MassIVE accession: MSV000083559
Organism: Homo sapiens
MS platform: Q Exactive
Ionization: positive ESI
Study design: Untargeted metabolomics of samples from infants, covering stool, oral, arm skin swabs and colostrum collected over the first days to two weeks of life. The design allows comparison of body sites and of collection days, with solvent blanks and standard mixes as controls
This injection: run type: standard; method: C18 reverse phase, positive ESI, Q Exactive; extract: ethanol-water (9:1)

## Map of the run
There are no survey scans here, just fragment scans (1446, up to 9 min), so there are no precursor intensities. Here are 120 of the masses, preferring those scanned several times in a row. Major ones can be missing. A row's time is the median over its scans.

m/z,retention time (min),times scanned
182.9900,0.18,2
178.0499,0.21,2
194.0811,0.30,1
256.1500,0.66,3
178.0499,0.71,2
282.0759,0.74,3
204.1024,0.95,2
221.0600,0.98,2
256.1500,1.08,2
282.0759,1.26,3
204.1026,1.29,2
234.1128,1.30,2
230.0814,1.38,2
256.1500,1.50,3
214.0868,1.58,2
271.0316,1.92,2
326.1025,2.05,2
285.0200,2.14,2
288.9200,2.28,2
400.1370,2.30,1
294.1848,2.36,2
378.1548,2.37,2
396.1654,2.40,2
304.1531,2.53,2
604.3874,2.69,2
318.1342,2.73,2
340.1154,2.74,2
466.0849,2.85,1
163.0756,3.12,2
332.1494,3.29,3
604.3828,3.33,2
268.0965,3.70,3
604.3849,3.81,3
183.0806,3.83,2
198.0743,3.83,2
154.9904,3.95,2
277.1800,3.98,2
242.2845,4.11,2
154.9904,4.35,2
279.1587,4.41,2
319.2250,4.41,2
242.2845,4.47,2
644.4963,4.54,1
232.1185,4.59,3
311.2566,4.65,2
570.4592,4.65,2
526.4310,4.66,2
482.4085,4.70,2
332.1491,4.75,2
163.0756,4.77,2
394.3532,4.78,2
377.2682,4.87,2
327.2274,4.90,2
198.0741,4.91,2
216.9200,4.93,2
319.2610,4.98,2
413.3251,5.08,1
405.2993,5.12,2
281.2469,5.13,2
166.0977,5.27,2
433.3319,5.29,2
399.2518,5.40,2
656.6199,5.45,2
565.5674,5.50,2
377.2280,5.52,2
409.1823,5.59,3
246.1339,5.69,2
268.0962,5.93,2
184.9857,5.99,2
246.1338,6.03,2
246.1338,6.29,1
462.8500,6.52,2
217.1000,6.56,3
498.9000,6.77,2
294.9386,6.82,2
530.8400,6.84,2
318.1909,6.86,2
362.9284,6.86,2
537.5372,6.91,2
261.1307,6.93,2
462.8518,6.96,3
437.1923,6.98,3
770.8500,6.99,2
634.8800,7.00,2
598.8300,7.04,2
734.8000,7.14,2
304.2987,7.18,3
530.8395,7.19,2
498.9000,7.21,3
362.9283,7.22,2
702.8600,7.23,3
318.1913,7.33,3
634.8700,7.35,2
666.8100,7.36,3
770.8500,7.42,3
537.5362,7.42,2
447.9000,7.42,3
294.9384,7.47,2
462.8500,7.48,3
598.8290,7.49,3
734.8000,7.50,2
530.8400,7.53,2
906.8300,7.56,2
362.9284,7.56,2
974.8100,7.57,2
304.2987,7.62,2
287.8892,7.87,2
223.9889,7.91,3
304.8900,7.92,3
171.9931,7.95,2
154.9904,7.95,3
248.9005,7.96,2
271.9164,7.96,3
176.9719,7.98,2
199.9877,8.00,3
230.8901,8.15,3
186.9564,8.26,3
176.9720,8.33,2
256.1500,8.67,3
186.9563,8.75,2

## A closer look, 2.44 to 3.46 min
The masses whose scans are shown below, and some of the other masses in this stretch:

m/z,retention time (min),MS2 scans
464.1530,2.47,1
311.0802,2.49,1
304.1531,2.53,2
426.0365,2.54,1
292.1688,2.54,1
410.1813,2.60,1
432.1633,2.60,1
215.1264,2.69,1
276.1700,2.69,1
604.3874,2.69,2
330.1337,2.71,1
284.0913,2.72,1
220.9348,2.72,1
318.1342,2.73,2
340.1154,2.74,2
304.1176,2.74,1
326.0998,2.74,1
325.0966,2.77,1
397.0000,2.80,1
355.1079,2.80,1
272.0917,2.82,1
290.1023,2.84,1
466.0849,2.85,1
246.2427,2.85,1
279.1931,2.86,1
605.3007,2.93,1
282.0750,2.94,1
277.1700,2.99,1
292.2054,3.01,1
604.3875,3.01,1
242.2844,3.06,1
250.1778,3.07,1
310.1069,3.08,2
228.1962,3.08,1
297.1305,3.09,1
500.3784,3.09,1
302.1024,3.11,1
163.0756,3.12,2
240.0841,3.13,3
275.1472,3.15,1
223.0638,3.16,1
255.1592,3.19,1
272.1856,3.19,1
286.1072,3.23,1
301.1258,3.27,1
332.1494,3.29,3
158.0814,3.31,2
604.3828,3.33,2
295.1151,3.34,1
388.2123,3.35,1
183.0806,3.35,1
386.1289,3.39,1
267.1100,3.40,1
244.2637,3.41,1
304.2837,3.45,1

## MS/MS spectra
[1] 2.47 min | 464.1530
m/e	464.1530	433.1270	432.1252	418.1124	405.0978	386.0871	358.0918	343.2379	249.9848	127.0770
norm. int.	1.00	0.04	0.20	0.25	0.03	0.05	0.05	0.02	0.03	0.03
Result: Precursor loses CH4O to 432.1252, C2H6O to 418.1124.

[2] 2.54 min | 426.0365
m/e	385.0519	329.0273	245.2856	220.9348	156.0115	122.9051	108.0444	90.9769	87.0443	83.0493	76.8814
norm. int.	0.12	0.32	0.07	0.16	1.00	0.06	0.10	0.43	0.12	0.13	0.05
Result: C15H16N5O4S3+; most likely C15H15N5O4S3 as [M+H]+. No structure assigned. Class: Benzene and substituted derivatives. A better scan would help confirm this.
Structure candidates for C15H15N5O4S3 [M+H]+, most likely first:
  Cc1nnc(NS(=O)(=O)c2ccc(NS(=O)(=O)c3ccc(N)cc3)cc2)s1 (in silico), p=18%
  other, p=82%
Fragment ions:
  m/z 156.0115 C6H6NO2S+
  m/z 108.0444 C6H6NO+
  m/z 87.0443 C4H7O2+
  m/z 83.0493 C5H7O+

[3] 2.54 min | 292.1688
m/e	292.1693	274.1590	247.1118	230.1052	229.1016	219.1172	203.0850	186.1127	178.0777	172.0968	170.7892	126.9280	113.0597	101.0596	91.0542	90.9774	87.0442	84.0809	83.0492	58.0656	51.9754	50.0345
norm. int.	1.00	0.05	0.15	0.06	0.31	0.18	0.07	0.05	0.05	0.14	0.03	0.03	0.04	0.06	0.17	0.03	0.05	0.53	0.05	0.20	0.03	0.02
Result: C20H22NO+; most likely C20H21NO as [M+H]+. No structure assigned.
Fragment ions:
  m/z 292.1693 C20H22NO+ (precursor)
  m/z 274.1590 C20H20N+ loss of H2O
  m/z 247.1118 C18H15O+ loss of C2H7N
  m/z 229.1016 C18H13+
  m/z 219.1172 C17H15+ loss of C3H7NO
  m/z 203.0850 C16H11+ loss of C4H11NO
  m/z 91.0542 C7H7+
  m/z 84.0809 C5H10N+
  m/z 83.0492 C5H7O+
  m/z 58.0656 C3H8N+

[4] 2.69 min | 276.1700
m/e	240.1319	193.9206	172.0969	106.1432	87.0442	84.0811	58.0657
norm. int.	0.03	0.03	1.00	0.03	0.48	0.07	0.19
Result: Low-mass fragments fit 87.0442 C4H7O2+, 84.0811 C5H10N+, 58.0657 C3H8N+.

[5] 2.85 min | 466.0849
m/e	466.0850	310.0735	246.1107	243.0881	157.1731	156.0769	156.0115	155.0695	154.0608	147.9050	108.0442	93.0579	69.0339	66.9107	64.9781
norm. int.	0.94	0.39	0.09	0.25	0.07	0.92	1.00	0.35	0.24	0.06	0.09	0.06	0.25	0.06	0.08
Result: [M+H]+ of C18H19N5O6S2, probably COc1cc(NS(=O)(=O)c2ccc(NS(=O)(=O)c3ccc(N)cc3)cc2)nc(OC)n1.
Structure candidates for C18H19N5O6S2 [M+H]+, most likely first:
  COc1cc(NS(=O)(=O)c2ccc(NS(=O)(=O)c3ccc(N)cc3)cc2)nc(OC)n1, p=74%
  other, p=26%
Fragment ions:
  m/z 466.0850 C18H20N5O6S2+ (precursor)
  m/z 156.0769 C6H10N3O2+ from *Nc1cc(OC)nc(OC)n1
  m/z 156.0115 C6H6NO2S+ from *S(=O)(=O)c1ccc(N)cc1
  m/z 155.0695 C8H11O3+
  m/z 154.0608 C6H8N3O2+ from *Nc1cc(OC)nc(OC)n1
  m/z 108.0442 C6H6NO+
  m/z 69.0339 C4H5O+

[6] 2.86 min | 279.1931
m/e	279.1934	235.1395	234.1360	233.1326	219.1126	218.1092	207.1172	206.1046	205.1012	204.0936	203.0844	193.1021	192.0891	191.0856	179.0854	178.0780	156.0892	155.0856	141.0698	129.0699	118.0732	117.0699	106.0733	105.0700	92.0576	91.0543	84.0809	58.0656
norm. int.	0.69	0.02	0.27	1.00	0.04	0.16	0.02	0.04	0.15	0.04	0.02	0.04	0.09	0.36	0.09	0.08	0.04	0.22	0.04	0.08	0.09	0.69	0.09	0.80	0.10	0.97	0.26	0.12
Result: Low-mass fragments fit 84.0809 C5H10N+, 58.0656 C3H8N+. Often a marker: 84.0809 (lysine or pipecolate immonium); isomers are possible.

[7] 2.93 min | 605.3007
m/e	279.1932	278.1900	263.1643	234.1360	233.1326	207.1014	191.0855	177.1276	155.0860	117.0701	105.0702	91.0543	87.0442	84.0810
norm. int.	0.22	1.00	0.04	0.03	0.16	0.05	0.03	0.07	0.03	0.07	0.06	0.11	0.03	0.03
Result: Low-mass fragments fit 117.0701 C9H9+, 105.0702 C8H9+, 91.0543 C7H7+.

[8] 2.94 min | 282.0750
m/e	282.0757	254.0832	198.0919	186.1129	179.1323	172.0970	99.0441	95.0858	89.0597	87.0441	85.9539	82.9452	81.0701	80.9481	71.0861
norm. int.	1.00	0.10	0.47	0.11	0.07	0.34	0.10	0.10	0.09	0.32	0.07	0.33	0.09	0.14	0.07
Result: Low-mass fragments fit 95.0858 C7H11+, 89.0597 C4H9O2+, 87.0441 C4H7O2+, 81.0701 C6H9+, 71.0861 C5H11+. Often a marker: 89.0597 (polyethylene glycol unit); isomers are possible.

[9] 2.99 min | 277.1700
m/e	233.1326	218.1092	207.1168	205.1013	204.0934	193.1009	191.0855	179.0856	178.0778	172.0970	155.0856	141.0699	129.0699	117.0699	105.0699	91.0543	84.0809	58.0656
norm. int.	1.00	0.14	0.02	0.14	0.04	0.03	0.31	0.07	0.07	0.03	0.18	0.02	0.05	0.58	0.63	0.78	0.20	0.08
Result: Best ion formula, uncertain: C19H21N2+. Class: Dibenzocycloheptenes.
Fragment ions:
  m/z 233.1326 C18H17+ loss of CH4N2
  m/z 218.1092 C17H14+•
  m/z 205.1013 C16H13+ loss of C3H8N2
  m/z 191.0855 C15H11+ loss of C4H10N2
  m/z 179.0856 C14H11+ loss of C5H10N2
  m/z 155.0856 C12H11+
  m/z 129.0699 C10H9+
  m/z 117.0699 C9H9+
  m/z 105.0699 C8H9+
  m/z 91.0543 C7H7+
  m/z 84.0809 C5H10N+
  m/z 58.0656 C3H8N+

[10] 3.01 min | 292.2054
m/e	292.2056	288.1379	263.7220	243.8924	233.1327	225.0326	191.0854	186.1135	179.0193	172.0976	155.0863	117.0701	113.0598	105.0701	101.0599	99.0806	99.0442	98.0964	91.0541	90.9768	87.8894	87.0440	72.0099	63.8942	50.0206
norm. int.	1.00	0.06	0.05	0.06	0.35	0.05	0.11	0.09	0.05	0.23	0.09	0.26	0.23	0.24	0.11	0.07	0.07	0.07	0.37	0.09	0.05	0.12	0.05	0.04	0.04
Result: C21H26N+; most likely C21H25N as [M+H]+. No structure assigned.
Structure candidates, most likely first:
  CC(C)NCCC=C1c2ccccc2CCc2ccccc21 as [M+H]+, p=33%
  CCN(C)CCC=C1c2ccccc2CCc2ccccc21 as [M+H]+, p=25%
  C[N+](C)(C)CCC=C1c2ccccc2CCc2ccccc21 as [M]+, p=4%
  other, p=38%
Fragment ions:
  m/z 292.2056 C21H26N+ (precursor)
  m/z 233.1327 C18H17+ loss of C3H9N
  m/z 191.0854 C15H11+
  m/z 155.0863 C12H11+
  m/z 117.0701 C9H9+
  m/z 105.0701 C8H9+
  m/z 98.0964 C6H12N+
  m/z 91.0541 C7H7+

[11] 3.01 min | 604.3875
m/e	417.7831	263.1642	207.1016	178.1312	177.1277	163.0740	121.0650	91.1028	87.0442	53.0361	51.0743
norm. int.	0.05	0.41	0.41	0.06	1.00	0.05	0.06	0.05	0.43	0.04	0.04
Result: [M+NH4]+ of C34H50O8, probably Cc1cc(CCC(=O)OCCOCCOCCOC(=O)CCc2cc(C)c(O)c(C(C)(C)C)c2)cc(C(C)(C)C)c1O. Class: Benzene and substituted derivatives.
Structure candidates for C34H50O8 [M+NH4]+, most likely first:
  Cc1cc(CCC(=O)OCCOCCOCCOC(=O)CCc2cc(C)c(O)c(C(C)(C)C)c2)cc(C(C)(C)C)c1O, p=84%
  other, p=16%
Fragment ions:
  m/z 263.1642 C16H23O3+ from *CCOC(=O)CCc1cc(C)c(O)c(C(C)(C)C)c1
  m/z 207.1016 C12H15O3+
  m/z 177.1277 C12H17O+ from *Cc1cc(C)c(O)c(C(C)(C)C)c1
  m/z 121.0650 C8H9O+
  m/z 87.0442 C4H7O2+

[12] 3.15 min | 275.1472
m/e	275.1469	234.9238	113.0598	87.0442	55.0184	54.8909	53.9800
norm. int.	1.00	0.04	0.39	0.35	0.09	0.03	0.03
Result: Tentative formulas, best first: C13H23O6+ 0.24. Low-mass fragments fit 87.0442 C4H7O2+, 55.0184 C3H3O+.

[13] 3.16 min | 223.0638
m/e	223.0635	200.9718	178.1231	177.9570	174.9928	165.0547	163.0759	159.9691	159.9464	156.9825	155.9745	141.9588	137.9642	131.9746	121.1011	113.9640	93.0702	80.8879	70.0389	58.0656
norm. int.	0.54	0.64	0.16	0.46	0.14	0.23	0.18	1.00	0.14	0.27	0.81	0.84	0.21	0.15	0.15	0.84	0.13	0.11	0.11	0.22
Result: Reads as inorganic or metal-containing ion. A better scan would help confirm this.

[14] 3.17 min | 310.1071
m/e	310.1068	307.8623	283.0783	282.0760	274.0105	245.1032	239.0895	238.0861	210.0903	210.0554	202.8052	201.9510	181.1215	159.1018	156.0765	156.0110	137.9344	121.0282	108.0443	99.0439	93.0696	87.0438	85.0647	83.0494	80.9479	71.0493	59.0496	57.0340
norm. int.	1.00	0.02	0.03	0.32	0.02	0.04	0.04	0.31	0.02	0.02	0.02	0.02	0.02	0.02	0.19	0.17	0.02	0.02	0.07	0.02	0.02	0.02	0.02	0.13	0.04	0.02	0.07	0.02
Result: Best ion formula, uncertain: C18H16NO4+.
Structure candidates for C18H15NO4 [M+H]+, most likely first:
  ethyl 4-(1,3-dioxo-4H-isoquinolin-2-yl)benzoate, CCOC(=O)c1ccc(N2C(=O)Cc3ccccc3C2=O)cc1, p=7%
  ethyl 4-[(2-oxochromen-4-yl)amino]benzoate, CCOC(=O)c1ccc(Nc2cc(=O)oc3ccccc23)cc1, p=3%
  other, p=90%
Fragment ions:
  m/z 310.1068 C18H16NO4+ (precursor)
  m/z 282.0760 C16H12NO4+ loss of C2H4
  m/z 238.0861 C15H12NO2+ loss of C3H4O2
  m/z 210.0903 C14H12NO+
  m/z 210.0554 C13H8NO2+
  m/z 121.0282 C7H5O2+
  m/z 108.0443 C6H6NO+
  m/z 99.0439 C5H7O2+
  m/z 93.0696 C7H9+
  m/z 87.0438 C4H7O2+
  m/z 85.0647 C5H9O+
  m/z 83.0494 C5H7O+
  m/z 71.0493 C4H7O+
  m/z 59.0496 C3H7O+
  m/z 57.0340 C3H5O+

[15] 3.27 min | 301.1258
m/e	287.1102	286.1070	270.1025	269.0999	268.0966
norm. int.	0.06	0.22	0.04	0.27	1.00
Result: C17H18NO4+; most likely C17H17NO4 as [M+H]+. No structure assigned. What was isolated is the M+1 isotope of that ion.

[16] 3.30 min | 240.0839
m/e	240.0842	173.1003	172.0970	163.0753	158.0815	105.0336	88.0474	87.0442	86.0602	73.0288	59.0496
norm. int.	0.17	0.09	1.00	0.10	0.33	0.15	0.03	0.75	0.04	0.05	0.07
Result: C9H15NNaO5+; most likely C9H15NO5 as [M+Na]+. No structure assigned. This ion alone may not settle the call.
Fragment ions:
  m/z 240.0842 C9H15NNaO5+ (precursor)
  m/z 172.0970 C8H14NO3+ loss of CHNaO2
  m/z 158.0815 C7H12NO3+ loss of C2H3NaO2
  m/z 105.0336 C7H5O+
  m/z 87.0442 C4H7O2+
  m/z 86.0602 C4H8NO+
  m/z 73.0288 C3H5O2+
  m/z 59.0496 C3H7O+

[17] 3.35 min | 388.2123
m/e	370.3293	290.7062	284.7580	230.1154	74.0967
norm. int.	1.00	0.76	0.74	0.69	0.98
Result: Best ion formula, uncertain: C22H30NO5+.

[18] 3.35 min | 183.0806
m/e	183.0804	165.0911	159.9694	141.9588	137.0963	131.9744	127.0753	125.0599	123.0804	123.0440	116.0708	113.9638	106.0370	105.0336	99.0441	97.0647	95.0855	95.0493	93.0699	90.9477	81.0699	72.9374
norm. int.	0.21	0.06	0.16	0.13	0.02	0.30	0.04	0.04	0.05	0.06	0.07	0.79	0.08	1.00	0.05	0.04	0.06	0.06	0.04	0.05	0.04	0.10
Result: C13H10O, seen as [M+H]+; assigned to Benzophenone, O=C(c1ccccc1)c1ccccc1. Much of the strong signal is not assigned to this ion.

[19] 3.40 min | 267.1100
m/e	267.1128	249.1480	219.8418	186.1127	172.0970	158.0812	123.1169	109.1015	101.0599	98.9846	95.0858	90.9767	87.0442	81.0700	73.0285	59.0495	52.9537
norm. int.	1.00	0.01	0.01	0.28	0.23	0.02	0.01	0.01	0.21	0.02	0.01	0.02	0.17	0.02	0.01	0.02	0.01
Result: Low-mass fragments fit 109.1015 C8H13+, 95.0858 C7H11+, 87.0442 C4H7O2+, 81.0700 C6H9+, 59.0495 C3H7O+.

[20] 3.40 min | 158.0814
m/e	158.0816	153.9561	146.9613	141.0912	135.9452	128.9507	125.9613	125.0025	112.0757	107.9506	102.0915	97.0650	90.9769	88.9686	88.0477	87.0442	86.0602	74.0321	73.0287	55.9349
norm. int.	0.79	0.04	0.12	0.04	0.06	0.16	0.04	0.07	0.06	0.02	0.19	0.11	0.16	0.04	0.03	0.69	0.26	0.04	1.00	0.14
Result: Best ion formula, uncertain: C7H12NO3+.
Fragment ions:
  m/z 158.0816 C7H12NO3+ (precursor)
  m/z 112.0757 C6H10NO+ loss of CH2O2
  m/z 102.0915 C5H12NO+ loss of C2O2
  m/z 97.0650 C6H9O+ loss of CH3NO2
  m/z 87.0442 C4H7O2+ loss of C3H5NO
  m/z 86.0602 C4H8NO+ loss of C3H4O2
  m/z 73.0287 C3H5O2+ loss of C4H7NO

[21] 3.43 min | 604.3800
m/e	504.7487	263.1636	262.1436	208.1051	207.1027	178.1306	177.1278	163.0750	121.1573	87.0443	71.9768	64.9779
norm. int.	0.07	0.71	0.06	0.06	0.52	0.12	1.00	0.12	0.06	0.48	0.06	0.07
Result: [M+NH4]+ of C34H50O8, probably Cc1cc(CCC(=O)OCCOCCOCCOC(=O)CCc2cc(C)c(O)c(C(C)(C)C)c2)cc(C(C)(C)C)c1O.
Structure candidates for C34H50O8 [M+NH4]+, most likely first:
  Cc1cc(CCC(=O)OCCOCCOCCOC(=O)CCc2cc(C)c(O)c(C(C)(C)C)c2)cc(C(C)(C)C)c1O, p=84%
  other, p=16%
Fragment ions:
  m/z 263.1636 C16H23O3+ from *CCOC(=O)CCc1cc(C)c(O)c(C(C)(C)C)c1
  m/z 262.1436 C15H20NO3+
  m/z 207.1027 C12H15O3+
  m/z 177.1278 C12H17O+ from *Cc1cc(C)c(O)c(C(C)(C)C)c1
  m/z 163.0750 C10H11O2+
  m/z 87.0443 C4H7O2+

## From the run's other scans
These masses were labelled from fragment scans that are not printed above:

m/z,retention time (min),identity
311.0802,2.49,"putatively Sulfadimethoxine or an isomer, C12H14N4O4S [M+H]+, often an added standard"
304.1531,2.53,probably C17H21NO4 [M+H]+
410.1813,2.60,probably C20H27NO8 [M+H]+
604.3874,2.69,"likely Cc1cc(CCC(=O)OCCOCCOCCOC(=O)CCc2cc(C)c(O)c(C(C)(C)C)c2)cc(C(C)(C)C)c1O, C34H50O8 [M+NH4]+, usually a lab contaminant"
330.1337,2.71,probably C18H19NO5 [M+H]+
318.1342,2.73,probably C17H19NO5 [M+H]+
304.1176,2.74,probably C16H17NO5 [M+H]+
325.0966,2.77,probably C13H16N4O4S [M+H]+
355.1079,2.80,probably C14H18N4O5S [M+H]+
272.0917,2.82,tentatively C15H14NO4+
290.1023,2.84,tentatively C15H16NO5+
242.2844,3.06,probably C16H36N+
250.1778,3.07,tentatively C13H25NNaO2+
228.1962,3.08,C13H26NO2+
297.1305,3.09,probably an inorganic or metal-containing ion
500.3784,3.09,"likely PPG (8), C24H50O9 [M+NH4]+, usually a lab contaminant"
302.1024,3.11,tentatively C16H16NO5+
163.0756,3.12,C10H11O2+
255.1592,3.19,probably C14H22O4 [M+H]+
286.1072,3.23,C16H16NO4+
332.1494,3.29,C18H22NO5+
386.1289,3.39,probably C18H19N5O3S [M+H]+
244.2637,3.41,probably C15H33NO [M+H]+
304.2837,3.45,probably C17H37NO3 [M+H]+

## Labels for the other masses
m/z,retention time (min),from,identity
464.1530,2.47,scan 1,unknown
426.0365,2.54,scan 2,probably C15H15N5O4S3 [M+H]+
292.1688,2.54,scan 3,probably C20H21NO [M+H]+
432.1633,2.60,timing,probably [M+Na]+ of the molecule that gives 410.1813 (C20H27NO8)
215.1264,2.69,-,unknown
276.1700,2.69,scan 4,unknown
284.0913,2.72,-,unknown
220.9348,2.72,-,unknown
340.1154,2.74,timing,probably [M+Na]+ of the molecule that gives 318.1342 (C17H19NO5)
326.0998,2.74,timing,probably [M+Na]+ of the molecule that gives 304.1176 (C16H17NO5)
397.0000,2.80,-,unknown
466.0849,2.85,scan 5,"likely COc1cc(NS(=O)(=O)c2ccc(NS(=O)(=O)c3ccc(N)cc3)cc2)nc(OC)n1, C18H19N5O6S2 [M+H]+, often an added standard"
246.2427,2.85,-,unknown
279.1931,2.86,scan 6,unknown
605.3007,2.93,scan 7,unknown
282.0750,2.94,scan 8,unknown
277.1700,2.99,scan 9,tentatively C19H21N2+
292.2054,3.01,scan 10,probably C21H25N [M+H]+
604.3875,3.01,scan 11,"likely Cc1cc(CCC(=O)OCCOCCOCCOC(=O)CCc2cc(C)c(O)c(C(C)(C)C)c2)cc(C(C)(C)C)c1O, C34H50O8 [M+NH4]+, usually a lab contaminant"
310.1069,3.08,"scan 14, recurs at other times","tentatively C18H16NO4+ (perhaps background, or a peak's tail)"
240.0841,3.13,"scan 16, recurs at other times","probably C9H15NO5 [M+Na]+ (perhaps background, or a peak's tail)"
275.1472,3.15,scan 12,unknown
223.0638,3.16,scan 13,probably an inorganic or metal-containing ion
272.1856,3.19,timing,probably [M+NH4]+ of the molecule that gives 255.1592 (C14H22O4)
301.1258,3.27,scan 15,perhaps an isotope peak of C17H18NO4+
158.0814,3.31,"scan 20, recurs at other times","tentatively C7H12NO3+ (perhaps background, or a peak's tail)"
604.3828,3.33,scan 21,"likely Cc1cc(CCC(=O)OCCOCCOCCOC(=O)CCc2cc(C)c(O)c(C(C)(C)C)c2)cc(C(C)(C)C)c1O, C34H50O8 [M+NH4]+, usually a lab contaminant"
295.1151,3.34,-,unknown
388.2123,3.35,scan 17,tentatively C22H30NO5+
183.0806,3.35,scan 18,"likely Benzophenone, C13H10O [M+H]+ (the spectrum may be mixed), usually a lab contaminant"
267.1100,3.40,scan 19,unknown

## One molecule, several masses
- At 2.60 min, 2 masses probably come from one molecule, C20H27NO8: 410.1813 [M+H]+ and 432.1633 [M+Na]+.
- At 2.73 min, 2 masses probably come from one molecule, C17H19NO5: 318.1342 [M+H]+ and 340.1154 [M+Na]+.
- At 2.74 min, 2 masses probably come from one molecule, C16H17NO5: 304.1176 [M+H]+ and 326.0998 [M+Na]+.
- At 3.19 min, 2 masses probably come from one molecule, C14H22O4: 255.1592 [M+H]+ and 272.1856 [M+NH4]+.